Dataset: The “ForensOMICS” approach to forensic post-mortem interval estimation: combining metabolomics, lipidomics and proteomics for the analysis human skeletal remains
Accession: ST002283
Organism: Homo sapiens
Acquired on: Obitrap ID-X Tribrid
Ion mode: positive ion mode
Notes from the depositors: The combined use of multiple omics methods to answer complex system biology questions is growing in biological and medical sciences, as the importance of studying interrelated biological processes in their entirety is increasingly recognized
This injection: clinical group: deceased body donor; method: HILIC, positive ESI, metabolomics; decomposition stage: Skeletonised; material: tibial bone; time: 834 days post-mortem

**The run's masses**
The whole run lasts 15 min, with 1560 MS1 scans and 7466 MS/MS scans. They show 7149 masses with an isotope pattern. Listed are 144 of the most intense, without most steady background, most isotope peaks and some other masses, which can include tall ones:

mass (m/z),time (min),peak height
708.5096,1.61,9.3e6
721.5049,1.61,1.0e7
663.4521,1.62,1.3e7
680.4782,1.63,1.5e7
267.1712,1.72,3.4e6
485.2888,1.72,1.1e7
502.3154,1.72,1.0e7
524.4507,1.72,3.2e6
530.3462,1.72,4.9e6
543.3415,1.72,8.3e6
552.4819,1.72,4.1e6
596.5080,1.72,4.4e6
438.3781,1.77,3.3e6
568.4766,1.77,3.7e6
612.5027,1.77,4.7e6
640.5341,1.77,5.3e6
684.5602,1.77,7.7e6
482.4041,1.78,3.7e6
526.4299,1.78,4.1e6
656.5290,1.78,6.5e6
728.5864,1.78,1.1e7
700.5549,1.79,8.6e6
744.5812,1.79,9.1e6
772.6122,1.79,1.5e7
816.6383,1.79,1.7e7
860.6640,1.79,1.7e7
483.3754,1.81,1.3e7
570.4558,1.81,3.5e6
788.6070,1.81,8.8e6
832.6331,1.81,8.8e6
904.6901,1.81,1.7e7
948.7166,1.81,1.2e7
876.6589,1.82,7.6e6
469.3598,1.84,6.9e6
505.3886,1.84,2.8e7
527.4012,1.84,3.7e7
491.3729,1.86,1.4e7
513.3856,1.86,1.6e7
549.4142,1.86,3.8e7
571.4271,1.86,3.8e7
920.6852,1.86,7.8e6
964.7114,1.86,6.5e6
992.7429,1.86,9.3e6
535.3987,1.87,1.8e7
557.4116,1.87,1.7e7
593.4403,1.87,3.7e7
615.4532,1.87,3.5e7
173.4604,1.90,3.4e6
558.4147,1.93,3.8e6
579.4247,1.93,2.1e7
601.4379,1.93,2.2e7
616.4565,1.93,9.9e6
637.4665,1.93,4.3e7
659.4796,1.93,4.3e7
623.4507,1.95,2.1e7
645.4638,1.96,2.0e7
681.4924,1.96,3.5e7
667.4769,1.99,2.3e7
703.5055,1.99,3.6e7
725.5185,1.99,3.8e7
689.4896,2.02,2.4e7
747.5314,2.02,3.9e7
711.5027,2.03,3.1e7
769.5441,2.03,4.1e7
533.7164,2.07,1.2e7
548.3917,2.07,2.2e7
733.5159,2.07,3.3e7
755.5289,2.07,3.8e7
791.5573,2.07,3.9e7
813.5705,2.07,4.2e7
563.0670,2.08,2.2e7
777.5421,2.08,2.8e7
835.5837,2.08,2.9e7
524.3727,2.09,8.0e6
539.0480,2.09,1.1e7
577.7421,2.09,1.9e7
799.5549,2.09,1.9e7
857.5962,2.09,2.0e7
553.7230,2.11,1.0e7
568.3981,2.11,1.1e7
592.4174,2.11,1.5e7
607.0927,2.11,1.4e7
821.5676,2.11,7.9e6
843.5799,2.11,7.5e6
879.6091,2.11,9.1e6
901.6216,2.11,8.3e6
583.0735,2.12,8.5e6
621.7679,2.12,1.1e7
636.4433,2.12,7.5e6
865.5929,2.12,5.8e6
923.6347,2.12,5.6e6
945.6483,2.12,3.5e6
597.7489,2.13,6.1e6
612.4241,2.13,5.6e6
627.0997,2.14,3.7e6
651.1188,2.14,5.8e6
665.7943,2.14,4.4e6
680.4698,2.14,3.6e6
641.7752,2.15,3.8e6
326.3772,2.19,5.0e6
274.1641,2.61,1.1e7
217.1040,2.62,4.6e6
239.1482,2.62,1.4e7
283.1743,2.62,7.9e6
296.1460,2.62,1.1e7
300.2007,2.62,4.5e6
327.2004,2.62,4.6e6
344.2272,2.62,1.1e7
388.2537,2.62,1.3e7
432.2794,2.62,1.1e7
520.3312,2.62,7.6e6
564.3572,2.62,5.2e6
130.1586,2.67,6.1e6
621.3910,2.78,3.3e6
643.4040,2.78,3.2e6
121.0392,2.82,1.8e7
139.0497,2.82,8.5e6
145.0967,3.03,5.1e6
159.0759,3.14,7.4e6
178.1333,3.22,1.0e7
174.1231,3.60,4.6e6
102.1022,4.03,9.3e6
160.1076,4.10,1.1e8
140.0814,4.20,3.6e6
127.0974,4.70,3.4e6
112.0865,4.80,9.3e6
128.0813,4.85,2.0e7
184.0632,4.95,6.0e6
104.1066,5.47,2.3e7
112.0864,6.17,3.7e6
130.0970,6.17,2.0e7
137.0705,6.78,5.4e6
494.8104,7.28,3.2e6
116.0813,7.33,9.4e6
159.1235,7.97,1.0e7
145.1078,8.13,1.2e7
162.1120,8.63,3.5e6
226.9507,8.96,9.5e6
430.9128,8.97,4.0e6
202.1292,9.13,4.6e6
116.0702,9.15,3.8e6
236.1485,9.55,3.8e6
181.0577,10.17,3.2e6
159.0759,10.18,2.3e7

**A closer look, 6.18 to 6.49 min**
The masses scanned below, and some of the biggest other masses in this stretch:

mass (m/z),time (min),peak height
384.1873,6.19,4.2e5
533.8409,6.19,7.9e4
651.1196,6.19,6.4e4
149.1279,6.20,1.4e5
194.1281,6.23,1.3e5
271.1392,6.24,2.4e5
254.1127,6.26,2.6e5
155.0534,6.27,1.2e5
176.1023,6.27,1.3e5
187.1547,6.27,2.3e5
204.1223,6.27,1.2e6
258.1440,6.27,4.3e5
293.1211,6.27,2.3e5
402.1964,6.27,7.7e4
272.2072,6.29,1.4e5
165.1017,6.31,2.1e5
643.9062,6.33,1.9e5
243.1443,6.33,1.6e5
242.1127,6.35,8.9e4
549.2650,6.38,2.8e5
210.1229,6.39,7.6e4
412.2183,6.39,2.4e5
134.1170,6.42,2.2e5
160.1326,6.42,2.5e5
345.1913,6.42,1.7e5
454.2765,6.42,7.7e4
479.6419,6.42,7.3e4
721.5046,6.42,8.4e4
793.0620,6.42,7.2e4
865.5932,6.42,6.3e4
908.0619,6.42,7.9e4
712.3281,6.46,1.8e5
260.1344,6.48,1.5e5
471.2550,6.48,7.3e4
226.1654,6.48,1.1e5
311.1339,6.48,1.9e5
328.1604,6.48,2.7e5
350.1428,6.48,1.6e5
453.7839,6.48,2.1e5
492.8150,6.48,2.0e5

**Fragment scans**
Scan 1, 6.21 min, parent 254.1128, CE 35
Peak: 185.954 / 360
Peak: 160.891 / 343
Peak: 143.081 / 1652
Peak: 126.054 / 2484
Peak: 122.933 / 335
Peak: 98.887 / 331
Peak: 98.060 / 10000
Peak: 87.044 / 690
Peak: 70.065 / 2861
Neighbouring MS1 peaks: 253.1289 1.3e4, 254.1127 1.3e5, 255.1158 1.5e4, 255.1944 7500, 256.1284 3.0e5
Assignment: Ion formula C11H16N3O4+; adduct and structure open. (p = 1.00). Likely class: Carboxylic acids and derivatives.
Peak assignments: 70.065 = C4H8N+ | 87.044 = C4H7O2+ | 98.060 = C5H8NO+ | 126.054 = C6H8NO2+ | 143.081 = C6H11N2O2+

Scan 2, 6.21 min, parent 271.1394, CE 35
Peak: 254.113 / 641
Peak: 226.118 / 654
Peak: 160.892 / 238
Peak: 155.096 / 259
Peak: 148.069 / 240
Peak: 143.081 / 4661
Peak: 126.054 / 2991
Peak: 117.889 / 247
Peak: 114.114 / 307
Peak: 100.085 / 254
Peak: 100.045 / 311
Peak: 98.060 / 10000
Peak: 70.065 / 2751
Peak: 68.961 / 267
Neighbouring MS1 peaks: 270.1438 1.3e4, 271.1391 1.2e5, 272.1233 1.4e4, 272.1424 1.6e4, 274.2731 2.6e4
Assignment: Ion C11H19N4O4+, likely [M+H]+ of C11H18N4O4; structure open. (p = 0.82). Likely class: Carboxylic acids and derivatives.
Peak assignments: 70.065 = C4H8N+ | 98.060 = C5H8NO+ | 126.054 = C6H8NO2+ | 143.081 = C6H11N2O2+ | 226.118 = C10H16N3O3+ | 254.113 = C11H16N3O4+

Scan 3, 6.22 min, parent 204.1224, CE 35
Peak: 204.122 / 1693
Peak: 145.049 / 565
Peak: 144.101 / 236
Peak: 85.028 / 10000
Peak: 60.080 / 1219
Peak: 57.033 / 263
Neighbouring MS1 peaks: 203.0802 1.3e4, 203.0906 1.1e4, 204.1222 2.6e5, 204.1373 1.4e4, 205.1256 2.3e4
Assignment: C9H17NO4, seen as [M+H]+. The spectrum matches Acetylcarnitine, CC(=O)OC(CC(=O)[O-])C[N+](C)(C)C (MSI level 2). Lipid shorthand: CAR 2:0. Compound class: Fatty Acyls.
Peak assignments: 57.033 = C3H5O+ | 60.080 = C3H10N+ protonated trimethylamine | 85.028 = C4H5O2+ acylcarnitine marker | 144.101 = C7H14NO2+ | 145.049 = C6H9O4+ | 204.122 = C9H18NO4+ precursor

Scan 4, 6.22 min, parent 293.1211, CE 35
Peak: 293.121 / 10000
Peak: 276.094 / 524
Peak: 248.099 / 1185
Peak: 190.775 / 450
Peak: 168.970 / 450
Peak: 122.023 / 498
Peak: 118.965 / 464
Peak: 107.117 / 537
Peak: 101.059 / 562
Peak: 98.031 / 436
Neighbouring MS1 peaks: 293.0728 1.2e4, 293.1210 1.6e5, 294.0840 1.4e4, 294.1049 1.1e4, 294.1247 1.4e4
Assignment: Elutes with scan 2, and the two masses fit one molecule, C11H18N4O4, as [M+H]+ there and [M+Na]+ here. That would make the ion C11H18N4NaO4+.
Peak assignments: 101.059 = C5H9O2+ | 122.023 = C6H4NO2+ | 248.099 = C10H15N3NaO3+ | 276.094 = C11H15N3NaO4+ | 293.121 = C11H18N4NaO4+ precursor

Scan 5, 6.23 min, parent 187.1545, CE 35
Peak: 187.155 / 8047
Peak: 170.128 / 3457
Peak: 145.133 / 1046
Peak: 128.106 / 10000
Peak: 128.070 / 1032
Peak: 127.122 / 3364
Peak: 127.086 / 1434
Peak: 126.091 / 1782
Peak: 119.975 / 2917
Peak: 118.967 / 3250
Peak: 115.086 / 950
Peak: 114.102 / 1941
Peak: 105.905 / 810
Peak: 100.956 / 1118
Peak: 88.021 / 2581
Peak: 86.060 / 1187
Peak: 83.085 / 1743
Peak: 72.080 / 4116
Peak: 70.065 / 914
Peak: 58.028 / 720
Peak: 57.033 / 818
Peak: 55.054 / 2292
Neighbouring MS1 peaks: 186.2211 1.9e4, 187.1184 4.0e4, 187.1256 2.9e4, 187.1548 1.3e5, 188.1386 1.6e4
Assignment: Formula C8H18N4O, ion [M+H]+. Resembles C3:0 Agmatine (CCC(=O)NCCCCN=C(N)N) but not peak for peak; possibly an isomer.
Peak assignments: 72.080 = C4H10N+ | 86.060 = C4H8NO+ | 114.102 = C5H12N3+ | 115.086 = C5H11N2O+ | 127.122 = C7H15N2+ | 128.106 = C7H14NO+ | 145.133 = C7H17N2O+ | 170.128 = C8H16N3O+ | 187.155 = C8H19N4O+ precursor

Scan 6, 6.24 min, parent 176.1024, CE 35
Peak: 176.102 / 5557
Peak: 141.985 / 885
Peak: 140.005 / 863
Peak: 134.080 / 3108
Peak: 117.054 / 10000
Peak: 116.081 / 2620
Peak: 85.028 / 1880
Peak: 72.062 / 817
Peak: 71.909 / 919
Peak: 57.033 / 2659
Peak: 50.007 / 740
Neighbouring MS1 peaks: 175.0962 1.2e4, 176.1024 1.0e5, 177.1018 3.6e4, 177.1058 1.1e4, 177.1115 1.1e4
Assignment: Ion C6H14N3O3+, likely [M+H]+ of C6H13N3O3; structure open. (p = 0.98).
Chance of each structure for C6H13N3O3 [M+H]+: COC(=O)C(O)CCN=C(N)N (in silico) 0.10 | other 0.90
Peak assignments: 57.033 = C3H5O+ | 85.028 = C4H5O2+ | 116.081 = C4H10N3O+ | 117.054 = C5H9O3+ | 134.080 = C5H12NO3+ | 176.102 = C6H14N3O3+ precursor

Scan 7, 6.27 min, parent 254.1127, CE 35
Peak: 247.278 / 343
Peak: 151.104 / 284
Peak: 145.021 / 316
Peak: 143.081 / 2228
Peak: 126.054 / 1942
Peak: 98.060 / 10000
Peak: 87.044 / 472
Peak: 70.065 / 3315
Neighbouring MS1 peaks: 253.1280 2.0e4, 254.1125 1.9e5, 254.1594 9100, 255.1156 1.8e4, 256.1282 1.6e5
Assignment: Ion formula C11H16N3O4+; adduct and structure open. (p = 1.00). Likely class: Carboxylic acids and derivatives.
Peak assignments: 70.065 = C4H8N+ | 87.044 = C4H7O2+ | 98.060 = C5H8NO+ | 126.054 = C6H8NO2+ | 143.081 = C6H11N2O2+

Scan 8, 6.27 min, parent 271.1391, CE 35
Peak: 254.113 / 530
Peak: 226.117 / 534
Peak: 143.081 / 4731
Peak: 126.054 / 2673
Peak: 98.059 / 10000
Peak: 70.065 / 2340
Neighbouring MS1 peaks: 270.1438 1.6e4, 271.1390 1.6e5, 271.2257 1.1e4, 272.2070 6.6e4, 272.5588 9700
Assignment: Ion C11H19N4O4+, likely [M+H]+ of C11H18N4O4; structure open. (p = 0.82). Likely class: Carboxylic acids and derivatives.
Peak assignments: 70.065 = C4H8N+ | 98.059 = C5H8NO+ | 126.054 = C6H8NO2+ | 143.081 = C6H11N2O2+ | 226.117 = C10H16N3O3+ | 254.113 = C11H16N3O4+

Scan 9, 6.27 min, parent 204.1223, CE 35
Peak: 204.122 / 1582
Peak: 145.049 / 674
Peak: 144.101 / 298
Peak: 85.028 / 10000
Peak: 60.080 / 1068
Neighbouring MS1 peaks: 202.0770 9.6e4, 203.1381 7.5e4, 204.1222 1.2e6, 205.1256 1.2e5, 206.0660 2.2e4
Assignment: [M+H]+, C9H17NO4, C(C)(=O)OC(CC(=O)[O-])C[N+](C)(C)C, Acetylcarnitine [level 2] Lipid shorthand: CAR 2:0.
Peak assignments: 60.080 = C3H10N+ protonated trimethylamine | 85.028 = C4H5O2+ acylcarnitine marker | 144.101 = C7H14NO2+ | 145.049 = C6H9O4+ | 204.122 = C9H18NO4+ precursor

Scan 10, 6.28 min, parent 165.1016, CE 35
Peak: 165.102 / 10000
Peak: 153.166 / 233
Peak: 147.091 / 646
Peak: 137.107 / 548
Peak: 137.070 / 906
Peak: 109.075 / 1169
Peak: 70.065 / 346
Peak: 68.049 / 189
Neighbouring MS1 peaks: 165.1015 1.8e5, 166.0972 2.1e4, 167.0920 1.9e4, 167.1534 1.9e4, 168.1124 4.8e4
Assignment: Ion C9H13N2O+, likely [M+H]+ of C9H12N2O; structure open. (p = 0.76).
Peak assignments: 68.049 = C4H6N+ | 70.065 = C4H8N+ | 109.075 = C6H9N2+ | 137.070 = C7H9N2O+ | 137.107 = C8H13N2+ | 147.091 = C9H11N2+ | 165.102 = C9H13N2O+ precursor

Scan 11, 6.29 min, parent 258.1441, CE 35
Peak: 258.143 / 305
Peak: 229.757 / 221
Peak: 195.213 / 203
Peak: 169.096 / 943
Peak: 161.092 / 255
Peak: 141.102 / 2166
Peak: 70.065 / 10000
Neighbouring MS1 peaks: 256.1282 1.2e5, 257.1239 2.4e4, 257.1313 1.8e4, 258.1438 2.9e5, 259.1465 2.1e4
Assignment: Ion C11H20N3O4+, likely [M+H]+ of C11H19N3O4; structure open. (p = 1.00).
Chance of each structure for C11H19N3O4 [M+H]+: Pro-Ala-Ala, CC(NC(=O)C(C)NC(=O)C1CCCN1)C(=O)O 0.46 | other 0.54
Peak assignments: 70.065 = C4H8N+ | 141.102 = C7H13N2O+ | 169.096 = C8H13N2O2+ | 258.143 = C11H20N3O4+ precursor

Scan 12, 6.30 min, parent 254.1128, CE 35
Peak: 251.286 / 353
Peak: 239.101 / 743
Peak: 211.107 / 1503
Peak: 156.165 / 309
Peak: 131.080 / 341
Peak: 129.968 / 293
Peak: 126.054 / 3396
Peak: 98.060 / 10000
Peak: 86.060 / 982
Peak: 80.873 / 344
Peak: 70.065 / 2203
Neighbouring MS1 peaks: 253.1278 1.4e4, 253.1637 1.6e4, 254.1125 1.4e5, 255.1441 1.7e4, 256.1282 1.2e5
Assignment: Ion formula C11H16N3O4+; adduct and structure open. (p = 1.00). Likely class: Carboxylic acids and derivatives.
Peak assignments: 70.065 = C4H8N+ | 86.060 = C4H8NO+ | 98.060 = C5H8NO+ | 126.054 = C6H8NO2+ | 211.107 = C10H15N2O3+

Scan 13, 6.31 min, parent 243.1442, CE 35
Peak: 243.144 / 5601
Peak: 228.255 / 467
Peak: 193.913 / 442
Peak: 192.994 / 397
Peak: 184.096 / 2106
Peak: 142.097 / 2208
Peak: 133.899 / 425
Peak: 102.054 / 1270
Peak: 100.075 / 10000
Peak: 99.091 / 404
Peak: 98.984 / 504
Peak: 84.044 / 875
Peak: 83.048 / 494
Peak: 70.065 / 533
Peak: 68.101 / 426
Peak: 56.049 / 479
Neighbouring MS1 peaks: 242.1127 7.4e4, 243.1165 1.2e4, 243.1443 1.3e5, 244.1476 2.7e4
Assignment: Ion C10H19N4O3+, likely [M+H]+ of C10H18N4O3; structure open. (p = 0.93).
Chance of each structure for C10H18N4O3 [M+H]+: NC(N)=NCCCCC(=O)NC1CCOC1=O (in silico) 0.13 | other 0.87
Peak assignments: 56.049 = C3H6N+ | 70.065 = C4H8N+ | 83.048 = C5H7O+ | 84.044 = C4H6NO+ | 99.091 = C5H11N2+ | 100.075 = C5H10NO+ | 102.054 = C4H8NO2+ | 142.097 = C6H12N3O+ | 184.096 = C9H14NO3+ | 243.144 = C10H19N4O3+ precursor

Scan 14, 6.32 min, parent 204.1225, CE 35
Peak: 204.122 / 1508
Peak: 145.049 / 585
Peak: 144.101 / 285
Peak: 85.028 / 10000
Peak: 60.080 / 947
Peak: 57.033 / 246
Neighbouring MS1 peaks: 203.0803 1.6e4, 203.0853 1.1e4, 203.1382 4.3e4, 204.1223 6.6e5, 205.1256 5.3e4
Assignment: C9H17NO4, seen as [M+H]+. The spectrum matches Acetylcarnitine, [O-]C(=O)CC(C[N+](C)(C)C)OC(C)=O (MSI level 2). In shorthand, CAR 2:0.
Peak assignments: 57.033 = C3H5O+ | 60.080 = C3H10N+ protonated trimethylamine | 85.028 = C4H5O2+ acylcarnitine marker | 144.101 = C7H14NO2+ | 145.049 = C6H9O4+ | 204.122 = C9H18NO4+ precursor

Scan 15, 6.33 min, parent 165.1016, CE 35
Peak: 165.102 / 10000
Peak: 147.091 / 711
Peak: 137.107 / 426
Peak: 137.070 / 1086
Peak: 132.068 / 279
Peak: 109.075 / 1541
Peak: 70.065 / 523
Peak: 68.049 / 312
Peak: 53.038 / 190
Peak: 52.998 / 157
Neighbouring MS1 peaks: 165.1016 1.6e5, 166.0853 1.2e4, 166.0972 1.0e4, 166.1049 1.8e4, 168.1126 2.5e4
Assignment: Ion C9H13N2O+, likely [M+H]+ of C9H12N2O; structure open. (p = 0.77).
Peak assignments: 53.038 = C4H5+ | 68.049 = C4H6N+ | 70.065 = C4H8N+ | 109.075 = C6H9N2+ | 132.068 = C8H8N2+• | 137.070 = C7H9N2O+ | 137.107 = C8H13N2+ | 147.091 = C9H11N2+ | 165.102 = C9H13N2O+ precursor

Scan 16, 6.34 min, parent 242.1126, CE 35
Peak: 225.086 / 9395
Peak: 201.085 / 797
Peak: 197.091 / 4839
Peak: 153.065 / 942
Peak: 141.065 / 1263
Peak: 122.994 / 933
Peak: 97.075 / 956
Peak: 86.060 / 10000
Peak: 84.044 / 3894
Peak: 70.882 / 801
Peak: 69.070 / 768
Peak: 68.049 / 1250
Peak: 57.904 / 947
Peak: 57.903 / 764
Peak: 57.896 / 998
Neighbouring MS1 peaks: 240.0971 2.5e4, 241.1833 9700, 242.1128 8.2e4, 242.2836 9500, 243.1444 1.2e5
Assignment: Ion C10H16N3O4+, likely [M+H]+ of C10H15N3O4; structure open. (p = 0.76). Likely class: Carboxylic acids and derivatives.
Chance of each structure for C10H15N3O4 [M+H]+: NC(=O)CCC1NC(=O)C2CC(O)CN2C1=O (in silico) 0.10 | other 0.90
Peak assignments: 68.049 = C4H6N+ | 69.070 = C5H9+ | 84.044 = C4H6NO+ | 86.060 = C4H8NO+ | 97.075 = C5H9N2+ | 141.065 = C6H9N2O2+ | 153.065 = C7H9N2O2+ | 197.091 = C9H13N2O3+ | 201.085 = C8H13N2O4+ | 225.086 = C10H13N2O4+

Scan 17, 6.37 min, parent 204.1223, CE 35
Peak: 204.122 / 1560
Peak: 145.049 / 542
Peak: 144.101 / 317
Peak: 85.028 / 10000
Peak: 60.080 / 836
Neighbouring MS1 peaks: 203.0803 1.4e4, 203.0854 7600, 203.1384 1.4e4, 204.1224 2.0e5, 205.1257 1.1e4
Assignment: Ion formula C9H18NO4+; adduct and structure open. (p = 1.00). Likely class: Carboxylic acids and derivatives.
Peak assignments: 60.080 = C3H10N+ | 85.028 = C4H5O2+ | 145.049 = C6H9O4+ | 204.122 = C9H18NO4+ precursor

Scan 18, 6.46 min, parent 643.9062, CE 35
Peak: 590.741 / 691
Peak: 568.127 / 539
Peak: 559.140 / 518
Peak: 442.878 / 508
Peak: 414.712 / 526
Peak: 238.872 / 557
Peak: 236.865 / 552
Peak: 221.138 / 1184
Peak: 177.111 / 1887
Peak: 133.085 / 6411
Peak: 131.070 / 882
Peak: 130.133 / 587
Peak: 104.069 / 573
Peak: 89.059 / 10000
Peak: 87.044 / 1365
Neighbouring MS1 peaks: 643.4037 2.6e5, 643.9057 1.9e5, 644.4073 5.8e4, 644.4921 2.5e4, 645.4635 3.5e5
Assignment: No formula scored well. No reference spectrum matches. The spectrum may be mixed.

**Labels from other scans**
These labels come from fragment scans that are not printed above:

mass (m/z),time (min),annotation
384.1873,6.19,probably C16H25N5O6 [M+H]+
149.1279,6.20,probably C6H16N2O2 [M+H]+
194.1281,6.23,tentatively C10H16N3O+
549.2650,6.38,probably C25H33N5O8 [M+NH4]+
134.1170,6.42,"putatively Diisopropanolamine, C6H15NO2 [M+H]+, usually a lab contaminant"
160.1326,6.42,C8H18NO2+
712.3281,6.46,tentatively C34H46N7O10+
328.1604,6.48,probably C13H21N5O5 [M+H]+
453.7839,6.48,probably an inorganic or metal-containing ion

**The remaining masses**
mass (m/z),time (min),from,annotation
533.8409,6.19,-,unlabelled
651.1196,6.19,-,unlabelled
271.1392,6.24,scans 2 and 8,probably C11H18N4O4 [M+H]+
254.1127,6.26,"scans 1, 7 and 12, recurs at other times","C11H16N3O4+ (perhaps background, or a peak's tail)"
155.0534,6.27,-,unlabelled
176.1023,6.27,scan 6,probably C6H13N3O3 [M+H]+
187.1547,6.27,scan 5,"tentatively C3:0 Agmatine or an isomer, C8H18N4O [M+H]+"
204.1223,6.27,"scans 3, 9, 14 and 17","putatively Acetylcarnitine, C9H17NO4 [M+H]+"
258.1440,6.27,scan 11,probably C11H19N3O4 [M+H]+
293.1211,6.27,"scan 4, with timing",probably [M+Na]+ of the molecule that gives 271.1392 (C11H18N4O4)
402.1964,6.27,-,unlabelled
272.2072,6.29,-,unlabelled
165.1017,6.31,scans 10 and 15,probably C9H12N2O [M+H]+
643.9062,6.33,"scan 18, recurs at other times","unlabelled (perhaps background, or a peak's tail)"
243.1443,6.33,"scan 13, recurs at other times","probably C10H18N4O3 [M+H]+ (perhaps background, or a peak's tail)"
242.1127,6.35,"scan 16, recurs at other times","probably C10H15N3O4 [M+H]+ (perhaps background, or a peak's tail)"
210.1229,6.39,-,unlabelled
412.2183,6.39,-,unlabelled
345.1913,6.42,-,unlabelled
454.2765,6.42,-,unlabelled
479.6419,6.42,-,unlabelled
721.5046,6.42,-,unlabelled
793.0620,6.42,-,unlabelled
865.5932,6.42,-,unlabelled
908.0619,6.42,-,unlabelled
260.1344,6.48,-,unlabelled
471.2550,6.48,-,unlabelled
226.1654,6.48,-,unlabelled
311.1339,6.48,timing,probably [M+H-NH3]+ of the molecule that gives 328.1604 (C13H21N5O5)
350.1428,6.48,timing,probably [M+Na]+ of the molecule that gives 328.1604 (C13H21N5O5)
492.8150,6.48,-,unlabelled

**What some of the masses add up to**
- At 6.24 min, 2 masses probably come from one molecule, C11H18N4O4: 271.1392 [M+H]+ and 293.1211 [M+Na]+.
- At 6.48 min, 3 masses probably come from one molecule, C13H21N5O5: 328.1604 [M+H]+, 350.1428 [M+Na]+ and 311.1339 [M+H-NH3]+.